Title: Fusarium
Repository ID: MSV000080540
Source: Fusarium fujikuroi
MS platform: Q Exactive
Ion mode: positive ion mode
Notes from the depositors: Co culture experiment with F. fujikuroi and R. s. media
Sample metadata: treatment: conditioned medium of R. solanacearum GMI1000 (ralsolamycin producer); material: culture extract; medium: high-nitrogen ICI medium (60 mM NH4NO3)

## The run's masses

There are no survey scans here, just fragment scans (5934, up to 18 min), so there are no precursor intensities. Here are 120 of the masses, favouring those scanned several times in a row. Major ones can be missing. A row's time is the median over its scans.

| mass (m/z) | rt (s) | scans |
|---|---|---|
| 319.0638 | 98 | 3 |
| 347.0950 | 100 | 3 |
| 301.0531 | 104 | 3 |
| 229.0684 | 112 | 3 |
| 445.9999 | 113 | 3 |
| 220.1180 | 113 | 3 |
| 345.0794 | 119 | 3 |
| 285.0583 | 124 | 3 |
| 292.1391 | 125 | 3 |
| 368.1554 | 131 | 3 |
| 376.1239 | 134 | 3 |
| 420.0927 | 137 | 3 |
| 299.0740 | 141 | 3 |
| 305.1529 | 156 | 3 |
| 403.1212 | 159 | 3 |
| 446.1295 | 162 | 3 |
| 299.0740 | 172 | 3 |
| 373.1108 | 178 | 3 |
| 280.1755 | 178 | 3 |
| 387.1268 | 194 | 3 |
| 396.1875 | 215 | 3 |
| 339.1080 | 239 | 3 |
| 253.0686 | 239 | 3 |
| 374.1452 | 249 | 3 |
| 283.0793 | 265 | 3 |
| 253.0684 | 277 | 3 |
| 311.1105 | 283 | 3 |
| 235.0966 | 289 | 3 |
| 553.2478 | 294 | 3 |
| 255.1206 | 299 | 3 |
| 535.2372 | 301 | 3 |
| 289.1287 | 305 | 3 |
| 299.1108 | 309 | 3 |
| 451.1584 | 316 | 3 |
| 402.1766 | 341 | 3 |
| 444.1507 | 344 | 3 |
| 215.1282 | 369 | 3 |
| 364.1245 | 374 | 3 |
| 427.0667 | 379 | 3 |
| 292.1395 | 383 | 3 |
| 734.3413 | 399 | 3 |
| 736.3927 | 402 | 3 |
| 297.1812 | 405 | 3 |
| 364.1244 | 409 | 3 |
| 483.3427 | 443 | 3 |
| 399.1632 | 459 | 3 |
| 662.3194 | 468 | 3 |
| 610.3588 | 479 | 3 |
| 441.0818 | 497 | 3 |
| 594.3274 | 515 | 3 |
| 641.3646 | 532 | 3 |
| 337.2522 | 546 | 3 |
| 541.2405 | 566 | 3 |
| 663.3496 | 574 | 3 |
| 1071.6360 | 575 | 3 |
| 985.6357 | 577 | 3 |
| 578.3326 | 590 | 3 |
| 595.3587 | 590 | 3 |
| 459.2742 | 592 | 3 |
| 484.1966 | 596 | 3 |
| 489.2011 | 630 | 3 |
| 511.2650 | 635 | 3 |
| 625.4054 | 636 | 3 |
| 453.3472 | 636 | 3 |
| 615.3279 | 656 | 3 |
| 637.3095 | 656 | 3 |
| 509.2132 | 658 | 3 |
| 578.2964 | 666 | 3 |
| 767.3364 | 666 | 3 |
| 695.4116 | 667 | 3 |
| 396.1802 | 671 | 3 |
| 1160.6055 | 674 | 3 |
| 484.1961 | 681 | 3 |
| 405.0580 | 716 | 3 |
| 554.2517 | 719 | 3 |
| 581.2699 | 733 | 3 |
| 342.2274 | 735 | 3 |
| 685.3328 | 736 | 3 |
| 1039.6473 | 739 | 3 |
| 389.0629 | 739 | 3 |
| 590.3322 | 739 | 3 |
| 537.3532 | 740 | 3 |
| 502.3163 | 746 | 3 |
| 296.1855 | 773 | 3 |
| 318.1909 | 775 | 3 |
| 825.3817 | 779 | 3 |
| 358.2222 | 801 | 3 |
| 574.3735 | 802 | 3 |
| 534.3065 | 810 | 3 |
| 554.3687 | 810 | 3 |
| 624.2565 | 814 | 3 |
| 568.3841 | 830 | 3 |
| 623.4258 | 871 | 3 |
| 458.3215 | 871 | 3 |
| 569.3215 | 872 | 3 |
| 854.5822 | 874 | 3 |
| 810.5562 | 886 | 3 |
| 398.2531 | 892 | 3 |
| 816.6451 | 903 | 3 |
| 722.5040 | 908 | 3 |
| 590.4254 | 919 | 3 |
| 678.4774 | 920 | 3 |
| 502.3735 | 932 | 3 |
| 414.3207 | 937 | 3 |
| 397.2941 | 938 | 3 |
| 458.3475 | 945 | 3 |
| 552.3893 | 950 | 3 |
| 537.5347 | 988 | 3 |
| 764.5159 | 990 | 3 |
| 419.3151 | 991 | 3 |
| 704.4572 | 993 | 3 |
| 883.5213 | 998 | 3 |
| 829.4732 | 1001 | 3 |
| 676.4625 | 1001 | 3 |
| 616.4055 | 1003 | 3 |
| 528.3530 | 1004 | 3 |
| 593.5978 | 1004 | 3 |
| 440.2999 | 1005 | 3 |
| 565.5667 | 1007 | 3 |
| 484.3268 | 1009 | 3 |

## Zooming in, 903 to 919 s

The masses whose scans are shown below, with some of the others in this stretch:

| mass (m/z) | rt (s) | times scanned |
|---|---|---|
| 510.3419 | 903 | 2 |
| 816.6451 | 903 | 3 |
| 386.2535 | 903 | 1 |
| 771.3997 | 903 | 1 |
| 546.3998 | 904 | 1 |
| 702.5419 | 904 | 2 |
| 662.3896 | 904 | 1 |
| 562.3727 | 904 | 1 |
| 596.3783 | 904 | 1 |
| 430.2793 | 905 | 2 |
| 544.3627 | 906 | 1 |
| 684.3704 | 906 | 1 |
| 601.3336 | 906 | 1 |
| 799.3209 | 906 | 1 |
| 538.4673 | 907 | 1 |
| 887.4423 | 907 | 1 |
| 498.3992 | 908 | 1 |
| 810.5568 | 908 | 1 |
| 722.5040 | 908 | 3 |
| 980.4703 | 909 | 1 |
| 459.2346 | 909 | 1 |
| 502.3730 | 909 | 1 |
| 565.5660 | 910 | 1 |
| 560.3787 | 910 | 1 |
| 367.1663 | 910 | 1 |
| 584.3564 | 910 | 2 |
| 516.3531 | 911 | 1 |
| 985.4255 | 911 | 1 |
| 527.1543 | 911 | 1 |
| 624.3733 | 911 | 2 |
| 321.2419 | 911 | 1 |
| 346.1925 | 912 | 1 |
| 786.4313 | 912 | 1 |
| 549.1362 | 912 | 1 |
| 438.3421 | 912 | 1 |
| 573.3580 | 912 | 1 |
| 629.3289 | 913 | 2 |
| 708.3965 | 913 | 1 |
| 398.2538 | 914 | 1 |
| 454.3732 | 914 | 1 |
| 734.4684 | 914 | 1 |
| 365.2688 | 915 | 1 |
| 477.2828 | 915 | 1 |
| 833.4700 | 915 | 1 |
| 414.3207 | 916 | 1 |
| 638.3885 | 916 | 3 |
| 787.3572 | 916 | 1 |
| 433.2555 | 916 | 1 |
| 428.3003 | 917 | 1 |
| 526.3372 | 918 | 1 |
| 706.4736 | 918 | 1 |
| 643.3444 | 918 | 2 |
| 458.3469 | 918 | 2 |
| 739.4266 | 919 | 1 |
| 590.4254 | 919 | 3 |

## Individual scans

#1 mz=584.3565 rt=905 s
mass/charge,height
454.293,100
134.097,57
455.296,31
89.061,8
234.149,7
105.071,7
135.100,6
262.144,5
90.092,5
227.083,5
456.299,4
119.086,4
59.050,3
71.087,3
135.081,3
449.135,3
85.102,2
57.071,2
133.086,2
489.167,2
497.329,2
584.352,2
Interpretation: Likely formula C32H51NO7 ([M+Na]+, ion C32H51NNaO7+). This ion alone may not settle the call. Confidence 0.79.
Assigned peaks:
  90.092 = C4H12NO+
  105.071 = C8H9+
  134.097 = C9H12N+
  234.149 = C14H20NO2+
  262.144 = C15H20NO3+
  454.293 = C26H41NNaO4+
  584.352 = C32H51NNaO7+ (precursor)

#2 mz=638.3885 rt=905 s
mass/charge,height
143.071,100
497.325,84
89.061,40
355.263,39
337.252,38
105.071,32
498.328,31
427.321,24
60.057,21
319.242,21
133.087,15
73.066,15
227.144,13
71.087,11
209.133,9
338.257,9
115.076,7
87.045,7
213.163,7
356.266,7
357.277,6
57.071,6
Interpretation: Small ions: 133.087 C6H13O3+, 115.076 C6H11O2+, 105.071 C8H9+, 89.061 C4H9O2+, 87.045 C4H7O2+, 73.066 C4H9O+. Often a marker: 133.087 (polyethylene glycol unit), 89.061 (polyethylene glycol unit); isomers are possible.

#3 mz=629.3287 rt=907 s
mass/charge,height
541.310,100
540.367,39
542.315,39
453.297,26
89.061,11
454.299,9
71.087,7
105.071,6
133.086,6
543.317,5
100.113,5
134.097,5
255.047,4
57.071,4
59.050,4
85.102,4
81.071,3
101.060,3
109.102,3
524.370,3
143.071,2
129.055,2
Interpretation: Mass differences fit C6H8O6 to 453.297. Small ions: 105.071 C8H9+, 100.113 C6H14N+, 89.061 C4H9O2+.

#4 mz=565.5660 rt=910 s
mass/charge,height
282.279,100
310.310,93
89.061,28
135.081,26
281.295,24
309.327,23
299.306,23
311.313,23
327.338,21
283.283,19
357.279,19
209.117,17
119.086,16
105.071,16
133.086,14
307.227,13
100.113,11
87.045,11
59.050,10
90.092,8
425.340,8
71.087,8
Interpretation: Ion formula C36H73N2O2+; adduct and structure open. Confidence 1.00.
Assigned peaks:
  59.050 = C3H7O+
  71.087 = C5H11+
  87.045 = C4H7O2+
  90.092 = C4H12NO+
  100.113 = C6H14N+
  105.071 = C8H9+
  119.086 = C9H11+
  135.081 = C9H11O+
  281.295 = C18H37N2+
  299.306 = C18H39N2O+
  309.327 = C20H41N2+
  310.310 = C20H40NO+
  327.338 = C20H43N2O+

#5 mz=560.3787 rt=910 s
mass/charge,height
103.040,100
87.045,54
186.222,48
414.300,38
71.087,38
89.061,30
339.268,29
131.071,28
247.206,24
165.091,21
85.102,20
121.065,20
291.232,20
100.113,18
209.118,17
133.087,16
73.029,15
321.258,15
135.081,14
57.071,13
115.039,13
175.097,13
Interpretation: Ion formula C29H54NO9+; adduct and structure open. Confidence 0.91.
Assigned peaks:
  57.071 = C4H9+
  71.087 = C5H11+
  73.029 = C3H5O2+
  85.102 = C6H13+
  87.045 = C4H7O2+
  89.061 = C4H9O2+
  103.040 = C4H7O3+
  115.039 = C5H7O3+
  121.065 = C8H9O+
  131.071 = C6H11O3+
  133.087 = C6H13O3+
  135.081 = C9H11O+
  165.091 = C10H13O2+
  175.097 = C8H15O4+
  186.222 = C12H28N+
  209.118 = C12H17O3+
  247.206 = C17H27O+
  291.232 = C19H31O2+
  414.300 = C26H40NO3+

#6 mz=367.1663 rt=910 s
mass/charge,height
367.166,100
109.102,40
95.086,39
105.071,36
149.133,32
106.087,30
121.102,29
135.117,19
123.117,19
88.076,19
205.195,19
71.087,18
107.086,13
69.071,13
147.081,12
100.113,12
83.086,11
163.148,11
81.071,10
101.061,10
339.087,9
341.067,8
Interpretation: Ion formula probably C24H24NaO2+. This ion alone may not settle the call. Confidence 0.57.
Assigned peaks:
  69.071 = C5H9+
  71.087 = C5H11+
  81.071 = C6H9+
  83.086 = C6H11+
  95.086 = C7H11+
  101.061 = C5H9O2+
  105.071 = C8H9+
  107.086 = C8H11+
  109.102 = C8H13+
  121.102 = C9H13+
  123.117 = C9H15+
  135.117 = C10H15+
  147.081 = C10H11O+
  149.133 = C11H17+
  163.148 = C12H19+
  367.166 = C24H24NaO2+ (precursor)

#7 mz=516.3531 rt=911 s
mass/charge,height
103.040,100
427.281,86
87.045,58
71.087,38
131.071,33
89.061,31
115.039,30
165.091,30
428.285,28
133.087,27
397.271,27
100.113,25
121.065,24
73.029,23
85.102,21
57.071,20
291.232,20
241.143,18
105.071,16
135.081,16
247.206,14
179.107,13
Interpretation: Ion formula C27H50NO8+; adduct and structure open. Confidence 0.98.
Assigned peaks:
  57.071 = C4H9+
  71.087 = C5H11+
  73.029 = C3H5O2+
  85.102 = C6H13+
  87.045 = C4H7O2+
  103.040 = C4H7O3+
  105.071 = C8H9+
  115.039 = C5H7O3+
  121.065 = C8H9O+
  131.071 = C6H11O3+
  135.081 = C9H11O+
  165.091 = C10H13O2+
  179.107 = C11H15O2+
  247.206 = C17H27O+
  291.232 = C19H31O2+

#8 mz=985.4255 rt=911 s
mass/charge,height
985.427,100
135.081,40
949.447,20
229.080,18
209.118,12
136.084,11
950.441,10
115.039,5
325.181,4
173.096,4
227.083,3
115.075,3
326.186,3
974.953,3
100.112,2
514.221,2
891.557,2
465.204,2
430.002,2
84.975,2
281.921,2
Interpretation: Small ions: 135.081 C9H11O+, 115.039 C5H7O3+, 100.112 C6H14N+.

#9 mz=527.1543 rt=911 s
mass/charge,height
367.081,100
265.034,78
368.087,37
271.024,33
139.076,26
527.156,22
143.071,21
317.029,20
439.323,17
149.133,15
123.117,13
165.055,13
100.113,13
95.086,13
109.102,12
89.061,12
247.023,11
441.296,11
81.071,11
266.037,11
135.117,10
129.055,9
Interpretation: Small ions: 149.133 C11H17+, 135.117 C10H15+, 129.055 C6H9O3+, 123.117 C9H15+, 109.102 C8H13+, 100.113 C6H14N+, 95.086 C7H11+, 89.061 C4H9O2+.

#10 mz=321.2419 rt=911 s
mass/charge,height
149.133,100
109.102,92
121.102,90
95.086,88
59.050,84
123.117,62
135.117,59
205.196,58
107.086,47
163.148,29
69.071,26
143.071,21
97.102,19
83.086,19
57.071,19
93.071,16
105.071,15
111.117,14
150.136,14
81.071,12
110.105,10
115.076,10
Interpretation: Ion formula C20H33O3+; adduct and structure open. May be an in-source fragment. Confidence 1.00.
Assigned peaks:
  57.071 = C4H9+
  59.050 = C3H7O+
  69.071 = C5H9+
  81.071 = C6H9+
  83.086 = C6H11+
  93.071 = C7H9+
  95.086 = C7H11+
  97.102 = C7H13+
  105.071 = C8H9+
  107.086 = C8H11+
  109.102 = C8H13+
  111.117 = C8H15+
  115.076 = C6H11O2+
  121.102 = C9H13+
  123.117 = C9H15+
  135.117 = C10H15+
  149.133 = C11H17+
  163.148 = C12H19+
  205.196 = C15H25+

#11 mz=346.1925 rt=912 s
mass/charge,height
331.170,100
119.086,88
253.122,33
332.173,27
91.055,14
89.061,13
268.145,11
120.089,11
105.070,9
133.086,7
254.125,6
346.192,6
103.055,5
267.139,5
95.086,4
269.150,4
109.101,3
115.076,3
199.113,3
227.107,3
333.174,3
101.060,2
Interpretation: Ion formula probably C22H24N3O+. Confidence 0.70.
Assigned peaks:
  91.055 = C7H7+
  95.086 = C7H11+
  103.055 = C8H7+
  105.070 = C8H9+
  119.086 = C9H11+
  253.122 = C15H15N3O+•
  268.145 = C16H18N3O+ loss of C6H6
  331.170 = C21H21N3O+•
  346.192 = C22H24N3O+ (precursor)

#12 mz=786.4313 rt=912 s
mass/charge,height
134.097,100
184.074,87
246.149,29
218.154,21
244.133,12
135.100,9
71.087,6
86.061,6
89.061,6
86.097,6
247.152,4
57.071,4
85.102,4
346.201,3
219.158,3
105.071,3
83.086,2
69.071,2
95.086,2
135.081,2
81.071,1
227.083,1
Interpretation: Small ions: 134.097 C9H12N+, 89.061 C4H9O2+, 86.061 C4H8NO+.

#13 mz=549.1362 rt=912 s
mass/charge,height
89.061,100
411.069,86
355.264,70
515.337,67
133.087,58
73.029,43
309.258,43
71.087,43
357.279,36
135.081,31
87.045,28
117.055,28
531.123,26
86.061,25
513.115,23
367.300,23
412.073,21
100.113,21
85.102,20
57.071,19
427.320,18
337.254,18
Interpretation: Small ions: 135.081 C9H11O+, 133.087 C6H13O3+, 117.055 C5H9O3+, 100.113 C6H14N+, 89.061 C4H9O2+, 87.045 C4H7O2+, 86.061 C4H8NO+, 85.102 C6H13+. Often a marker: 133.087 (polyethylene glycol unit), 89.061 (polyethylene glycol unit); isomers are possible.

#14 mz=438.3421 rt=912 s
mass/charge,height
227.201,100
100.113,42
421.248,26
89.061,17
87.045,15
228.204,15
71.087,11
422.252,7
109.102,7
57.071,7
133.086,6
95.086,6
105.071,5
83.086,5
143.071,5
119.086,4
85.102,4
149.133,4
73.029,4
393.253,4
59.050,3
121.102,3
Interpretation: Ion formula C22H48NO7+; adduct and structure open. Confidence 0.95.
Assigned peaks:
  57.071 = C4H9+
  71.087 = C5H11+
  83.086 = C6H11+
  85.102 = C6H13+
  87.045 = C4H7O2+
  89.061 = C4H9O2+
  95.086 = C7H11+
  105.071 = C8H9+
  109.102 = C8H13+
  119.086 = C9H11+
  133.086 = C6H13O3+
  227.201 = C14H27O2+

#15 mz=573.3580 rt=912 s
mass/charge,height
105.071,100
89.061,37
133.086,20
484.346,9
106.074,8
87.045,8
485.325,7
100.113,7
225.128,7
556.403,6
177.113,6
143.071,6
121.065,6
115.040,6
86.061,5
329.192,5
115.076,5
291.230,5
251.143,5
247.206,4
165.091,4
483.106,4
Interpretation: Small ions: 133.086 C6H13O3+, 115.076 C6H11O2+, 115.040 C5H7O3+, 105.071 C8H9+, 100.113 C6H14N+, 89.061 C4H9O2+, 87.045 C4H7O2+, 86.061 C4H8NO+. Often a marker: 133.086 (polyethylene glycol unit), 89.061 (polyethylene glycol unit); isomers are possible.

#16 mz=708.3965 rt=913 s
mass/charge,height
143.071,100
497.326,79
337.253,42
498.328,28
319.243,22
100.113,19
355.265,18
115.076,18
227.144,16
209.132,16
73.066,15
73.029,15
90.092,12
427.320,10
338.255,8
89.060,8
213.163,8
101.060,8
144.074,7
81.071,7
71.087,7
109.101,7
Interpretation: Small ions: 115.076 C6H11O2+, 109.101 C8H13+, 101.060 C5H9O2+, 100.113 C6H14N+, 90.092 C4H12NO+, 89.060 C4H9O2+, 81.071 C6H9+. Candidate ion formulas, none certain: C37H58NO12+, score 0.17.

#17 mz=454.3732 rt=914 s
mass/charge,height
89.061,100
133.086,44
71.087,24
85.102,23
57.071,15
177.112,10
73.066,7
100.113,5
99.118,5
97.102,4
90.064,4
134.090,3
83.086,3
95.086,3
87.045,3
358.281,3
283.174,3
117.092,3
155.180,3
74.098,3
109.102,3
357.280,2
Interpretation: [M+NH4]+ of C23H48O7; a weak lead is CCCCCCCCCCCOCCOCCOCCOCCOCCOCCO or something close to it. Confidence 0.65.
Assigned peaks:
  57.071 = C4H9+
  71.087 = C5H11+
  73.066 = C4H9O+
  85.102 = C6H13+
  89.061 = C4H9O2+
  97.102 = C7H13+
  99.118 = C7H15+
  133.086 = C6H13O3+
  177.112 = C8H17O4+

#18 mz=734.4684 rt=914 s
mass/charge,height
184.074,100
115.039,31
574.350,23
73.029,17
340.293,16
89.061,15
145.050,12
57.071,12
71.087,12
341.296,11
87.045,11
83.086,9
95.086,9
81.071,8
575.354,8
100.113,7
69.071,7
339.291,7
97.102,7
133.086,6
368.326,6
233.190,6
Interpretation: Small ions: 115.039 C5H7O3+, 100.113 C6H14N+, 97.102 C7H13+, 95.086 C7H11+, 89.061 C4H9O2+, 87.045 C4H7O2+, 83.086 C6H11+, 81.071 C6H9+. Often a marker: 89.061 (polyethylene glycol unit); isomers are possible.

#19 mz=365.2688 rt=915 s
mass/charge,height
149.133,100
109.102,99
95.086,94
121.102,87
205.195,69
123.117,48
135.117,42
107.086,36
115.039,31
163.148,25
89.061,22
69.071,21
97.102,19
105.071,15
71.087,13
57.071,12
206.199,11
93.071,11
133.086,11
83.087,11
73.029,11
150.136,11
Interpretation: Likely formula C22H36O4 ([M+H]+, ion C22H37O4+). Confidence 0.96.
Assigned peaks:
  57.071 = C4H9+
  69.071 = C5H9+
  71.087 = C5H11+
  73.029 = C3H5O2+
  83.087 = C6H11+
  93.071 = C7H9+
  95.086 = C7H11+
  97.102 = C7H13+
  105.071 = C8H9+
  107.086 = C8H11+
  109.102 = C8H13+
  115.039 = C5H7O3+
  121.102 = C9H13+
  123.117 = C9H15+
  135.117 = C10H15+
  149.133 = C11H17+
  163.148 = C12H19+
  205.195 = C15H25+

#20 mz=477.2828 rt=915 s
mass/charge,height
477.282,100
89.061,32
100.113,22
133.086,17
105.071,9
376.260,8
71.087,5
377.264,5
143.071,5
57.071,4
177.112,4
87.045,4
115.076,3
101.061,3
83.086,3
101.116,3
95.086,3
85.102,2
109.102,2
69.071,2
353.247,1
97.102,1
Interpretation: Ion formula probably C25H42NaO7+. Confidence 0.52.
Assigned peaks:
  57.071 = C4H9+
  69.071 = C5H9+
  71.087 = C5H11+
  83.086 = C6H11+
  85.102 = C6H13+
  87.045 = C4H7O2+
  95.086 = C7H11+
  97.102 = C7H13+
  101.061 = C5H9O2+
  105.071 = C8H9+
  109.102 = C8H13+
  115.076 = C6H11O2+
  353.247 = C22H34NaO2+
  477.282 = C25H42NaO7+ (precursor)

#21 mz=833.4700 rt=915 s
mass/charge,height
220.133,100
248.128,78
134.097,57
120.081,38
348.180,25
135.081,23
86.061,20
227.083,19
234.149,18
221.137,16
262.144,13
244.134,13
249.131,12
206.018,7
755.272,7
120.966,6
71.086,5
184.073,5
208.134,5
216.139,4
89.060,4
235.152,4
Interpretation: Ion formula probably C46H65N4O10+. Confidence 0.59.
Assigned peaks:
  71.086 = C5H11+
  86.061 = C4H8NO+
  120.081 = C8H10N+
  134.097 = C9H12N+
  135.081 = C9H11O+
  208.134 = C12H18NO2+
  216.139 = C14H18NO+
  220.133 = C13H18NO2+
  234.149 = C14H20NO2+
  244.134 = C15H18NO2+
  248.128 = C14H18NO3+
  262.144 = C15H20NO3+

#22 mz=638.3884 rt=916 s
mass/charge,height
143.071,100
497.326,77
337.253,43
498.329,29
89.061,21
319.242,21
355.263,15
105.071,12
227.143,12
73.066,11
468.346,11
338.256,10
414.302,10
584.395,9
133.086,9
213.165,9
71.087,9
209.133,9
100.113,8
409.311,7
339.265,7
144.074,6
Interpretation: Small ions: 133.086 C6H13O3+, 105.071 C8H9+, 100.113 C6H14N+, 89.061 C4H9O2+. Often a marker: 89.061 (polyethylene glycol unit); isomers are possible.

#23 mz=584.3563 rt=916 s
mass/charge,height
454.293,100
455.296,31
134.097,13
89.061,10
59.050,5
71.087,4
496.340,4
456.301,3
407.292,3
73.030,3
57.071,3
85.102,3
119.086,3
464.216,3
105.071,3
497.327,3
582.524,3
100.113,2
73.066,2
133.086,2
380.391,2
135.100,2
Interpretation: Likely formula C32H51NO7 ([M+Na]+, ion C32H51NNaO7+). This ion alone may not settle the call. Confidence 0.72.
Assigned peaks:
  59.050 = C3H7O+
  71.087 = C5H11+
  134.097 = C9H12N+
  454.293 = C26H41NNaO4+

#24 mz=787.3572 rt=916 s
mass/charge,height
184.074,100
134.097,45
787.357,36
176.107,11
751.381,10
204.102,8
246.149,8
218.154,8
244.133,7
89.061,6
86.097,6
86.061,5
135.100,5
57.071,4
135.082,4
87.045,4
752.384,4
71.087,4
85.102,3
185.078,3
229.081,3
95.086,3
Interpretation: Mass differences fit HCl to 751.381. Small ions: 134.097 C9H12N+, 89.061 C4H9O2+.

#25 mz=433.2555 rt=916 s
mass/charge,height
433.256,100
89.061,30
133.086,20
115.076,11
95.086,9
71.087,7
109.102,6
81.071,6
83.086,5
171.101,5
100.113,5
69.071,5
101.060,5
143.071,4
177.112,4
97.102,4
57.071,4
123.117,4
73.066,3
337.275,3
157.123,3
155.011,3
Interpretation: Likely formula C23H38O6 ([M+Na]+, ion C23H38NaO6+). This ion alone may not settle the call. Confidence 0.72.
Assigned peaks:
  57.071 = C4H9+
  69.071 = C5H9+
  71.087 = C5H11+
  73.066 = C4H9O+
  81.071 = C6H9+
  83.086 = C6H11+
  95.086 = C7H11+
  97.102 = C7H13+
  101.060 = C5H9O2+
  109.102 = C8H13+
  115.076 = C6H11O2+
  123.117 = C9H15+
  157.123 = C9H17O2+
  171.101 = C9H15O3+
  337.275 = C21H37O3+ loss of C2HNaO3
  433.256 = C23H38NaO6+ (precursor)

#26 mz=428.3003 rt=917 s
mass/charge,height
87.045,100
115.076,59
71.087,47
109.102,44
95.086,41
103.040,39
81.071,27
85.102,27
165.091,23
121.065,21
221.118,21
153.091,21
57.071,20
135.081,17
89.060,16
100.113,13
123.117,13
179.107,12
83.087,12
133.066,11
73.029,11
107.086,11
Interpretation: Comes out with scan 25, and together they fit one molecule, C23H38O6, as [M+Na]+ there and [M+NH4]+ here. That would make the ion C23H42NO6+.
Assigned peaks:
  57.071 = C4H9+
  71.087 = C5H11+
  73.029 = C3H5O2+
  81.071 = C6H9+
  83.087 = C6H11+
  85.102 = C6H13+
  87.045 = C4H7O2+
  95.086 = C7H11+
  103.040 = C4H7O3+
  107.086 = C8H11+
  109.102 = C8H13+
  115.076 = C6H11O2+
  121.065 = C8H9O+
  123.117 = C9H15+
  133.066 = C9H9O+
  135.081 = C9H11O+
  153.091 = C9H13O2+
  165.091 = C10H13O2+
  179.107 = C11H15O2+
  221.118 = C13H17O3+

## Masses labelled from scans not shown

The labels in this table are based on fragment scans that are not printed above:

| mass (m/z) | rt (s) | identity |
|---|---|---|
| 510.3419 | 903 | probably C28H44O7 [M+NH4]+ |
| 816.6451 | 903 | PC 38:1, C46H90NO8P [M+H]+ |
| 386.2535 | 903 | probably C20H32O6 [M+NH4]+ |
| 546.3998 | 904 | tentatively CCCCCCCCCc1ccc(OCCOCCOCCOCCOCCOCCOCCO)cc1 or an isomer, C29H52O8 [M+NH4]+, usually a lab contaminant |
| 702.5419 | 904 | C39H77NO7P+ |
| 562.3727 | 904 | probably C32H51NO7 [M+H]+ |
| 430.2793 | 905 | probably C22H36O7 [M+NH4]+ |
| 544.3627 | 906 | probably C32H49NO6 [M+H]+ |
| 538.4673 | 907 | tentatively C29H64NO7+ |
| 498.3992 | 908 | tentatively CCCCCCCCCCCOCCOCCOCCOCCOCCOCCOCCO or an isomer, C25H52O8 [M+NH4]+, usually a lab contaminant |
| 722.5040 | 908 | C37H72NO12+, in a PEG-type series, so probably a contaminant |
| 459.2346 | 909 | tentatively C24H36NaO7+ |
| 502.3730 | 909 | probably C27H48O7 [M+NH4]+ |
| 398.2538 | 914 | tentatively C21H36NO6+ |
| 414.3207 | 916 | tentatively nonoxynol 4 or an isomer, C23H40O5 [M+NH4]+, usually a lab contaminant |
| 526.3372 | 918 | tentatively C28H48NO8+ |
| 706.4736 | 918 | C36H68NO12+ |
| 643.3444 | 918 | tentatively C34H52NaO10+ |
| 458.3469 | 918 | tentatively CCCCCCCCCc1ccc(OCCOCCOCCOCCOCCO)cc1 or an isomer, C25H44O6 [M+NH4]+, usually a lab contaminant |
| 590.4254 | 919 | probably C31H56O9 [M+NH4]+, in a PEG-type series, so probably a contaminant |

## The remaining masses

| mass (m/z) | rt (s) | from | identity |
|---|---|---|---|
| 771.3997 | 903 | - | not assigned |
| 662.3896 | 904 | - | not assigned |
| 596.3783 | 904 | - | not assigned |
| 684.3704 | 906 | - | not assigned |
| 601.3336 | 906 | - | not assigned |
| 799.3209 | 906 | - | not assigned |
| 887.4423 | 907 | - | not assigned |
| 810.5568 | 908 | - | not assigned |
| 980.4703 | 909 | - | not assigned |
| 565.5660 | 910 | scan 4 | C36H73N2O2+ |
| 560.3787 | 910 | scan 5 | C29H54NO9+ |
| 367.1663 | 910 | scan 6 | tentatively C24H24NaO2+ |
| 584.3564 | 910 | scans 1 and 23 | probably C32H51NO7 [M+Na]+ |
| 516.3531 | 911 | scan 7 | C27H50NO8+ |
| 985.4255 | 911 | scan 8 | not assigned |
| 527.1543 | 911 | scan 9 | not assigned |
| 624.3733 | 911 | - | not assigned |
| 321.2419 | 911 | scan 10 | C20H33O3+ |
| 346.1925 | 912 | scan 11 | tentatively C22H24N3O+ |
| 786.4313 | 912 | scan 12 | not assigned |
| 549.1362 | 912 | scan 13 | not assigned |
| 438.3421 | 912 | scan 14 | C22H48NO7+ |
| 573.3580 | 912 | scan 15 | not assigned |
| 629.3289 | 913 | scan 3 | not assigned |
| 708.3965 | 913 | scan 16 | not assigned |
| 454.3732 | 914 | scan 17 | tentatively CCCCCCCCCCCOCCOCCOCCOCCOCCOCCO or an isomer, C23H48O7 [M+NH4]+, usually a lab contaminant |
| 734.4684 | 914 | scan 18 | not assigned |
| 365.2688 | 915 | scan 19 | probably C22H36O4 [M+H]+ |
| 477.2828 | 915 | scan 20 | tentatively C25H42NaO7+ |
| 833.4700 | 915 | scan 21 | tentatively C46H65N4O10+ |
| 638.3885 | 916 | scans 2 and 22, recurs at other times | not assigned (perhaps background, or a peak's tail) |
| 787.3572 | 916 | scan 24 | not assigned |
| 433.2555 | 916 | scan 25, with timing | probably [M+Na]+ of the molecule that gives 428.3003 (C23H38O6) |
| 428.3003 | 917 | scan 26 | probably C23H38O6 [M+NH4]+ |
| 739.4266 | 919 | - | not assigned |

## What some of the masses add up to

- At 917 s, 2 masses probably come from one molecule, C23H38O6: 428.3003 [M+NH4]+ and 433.2555 [M+Na]+.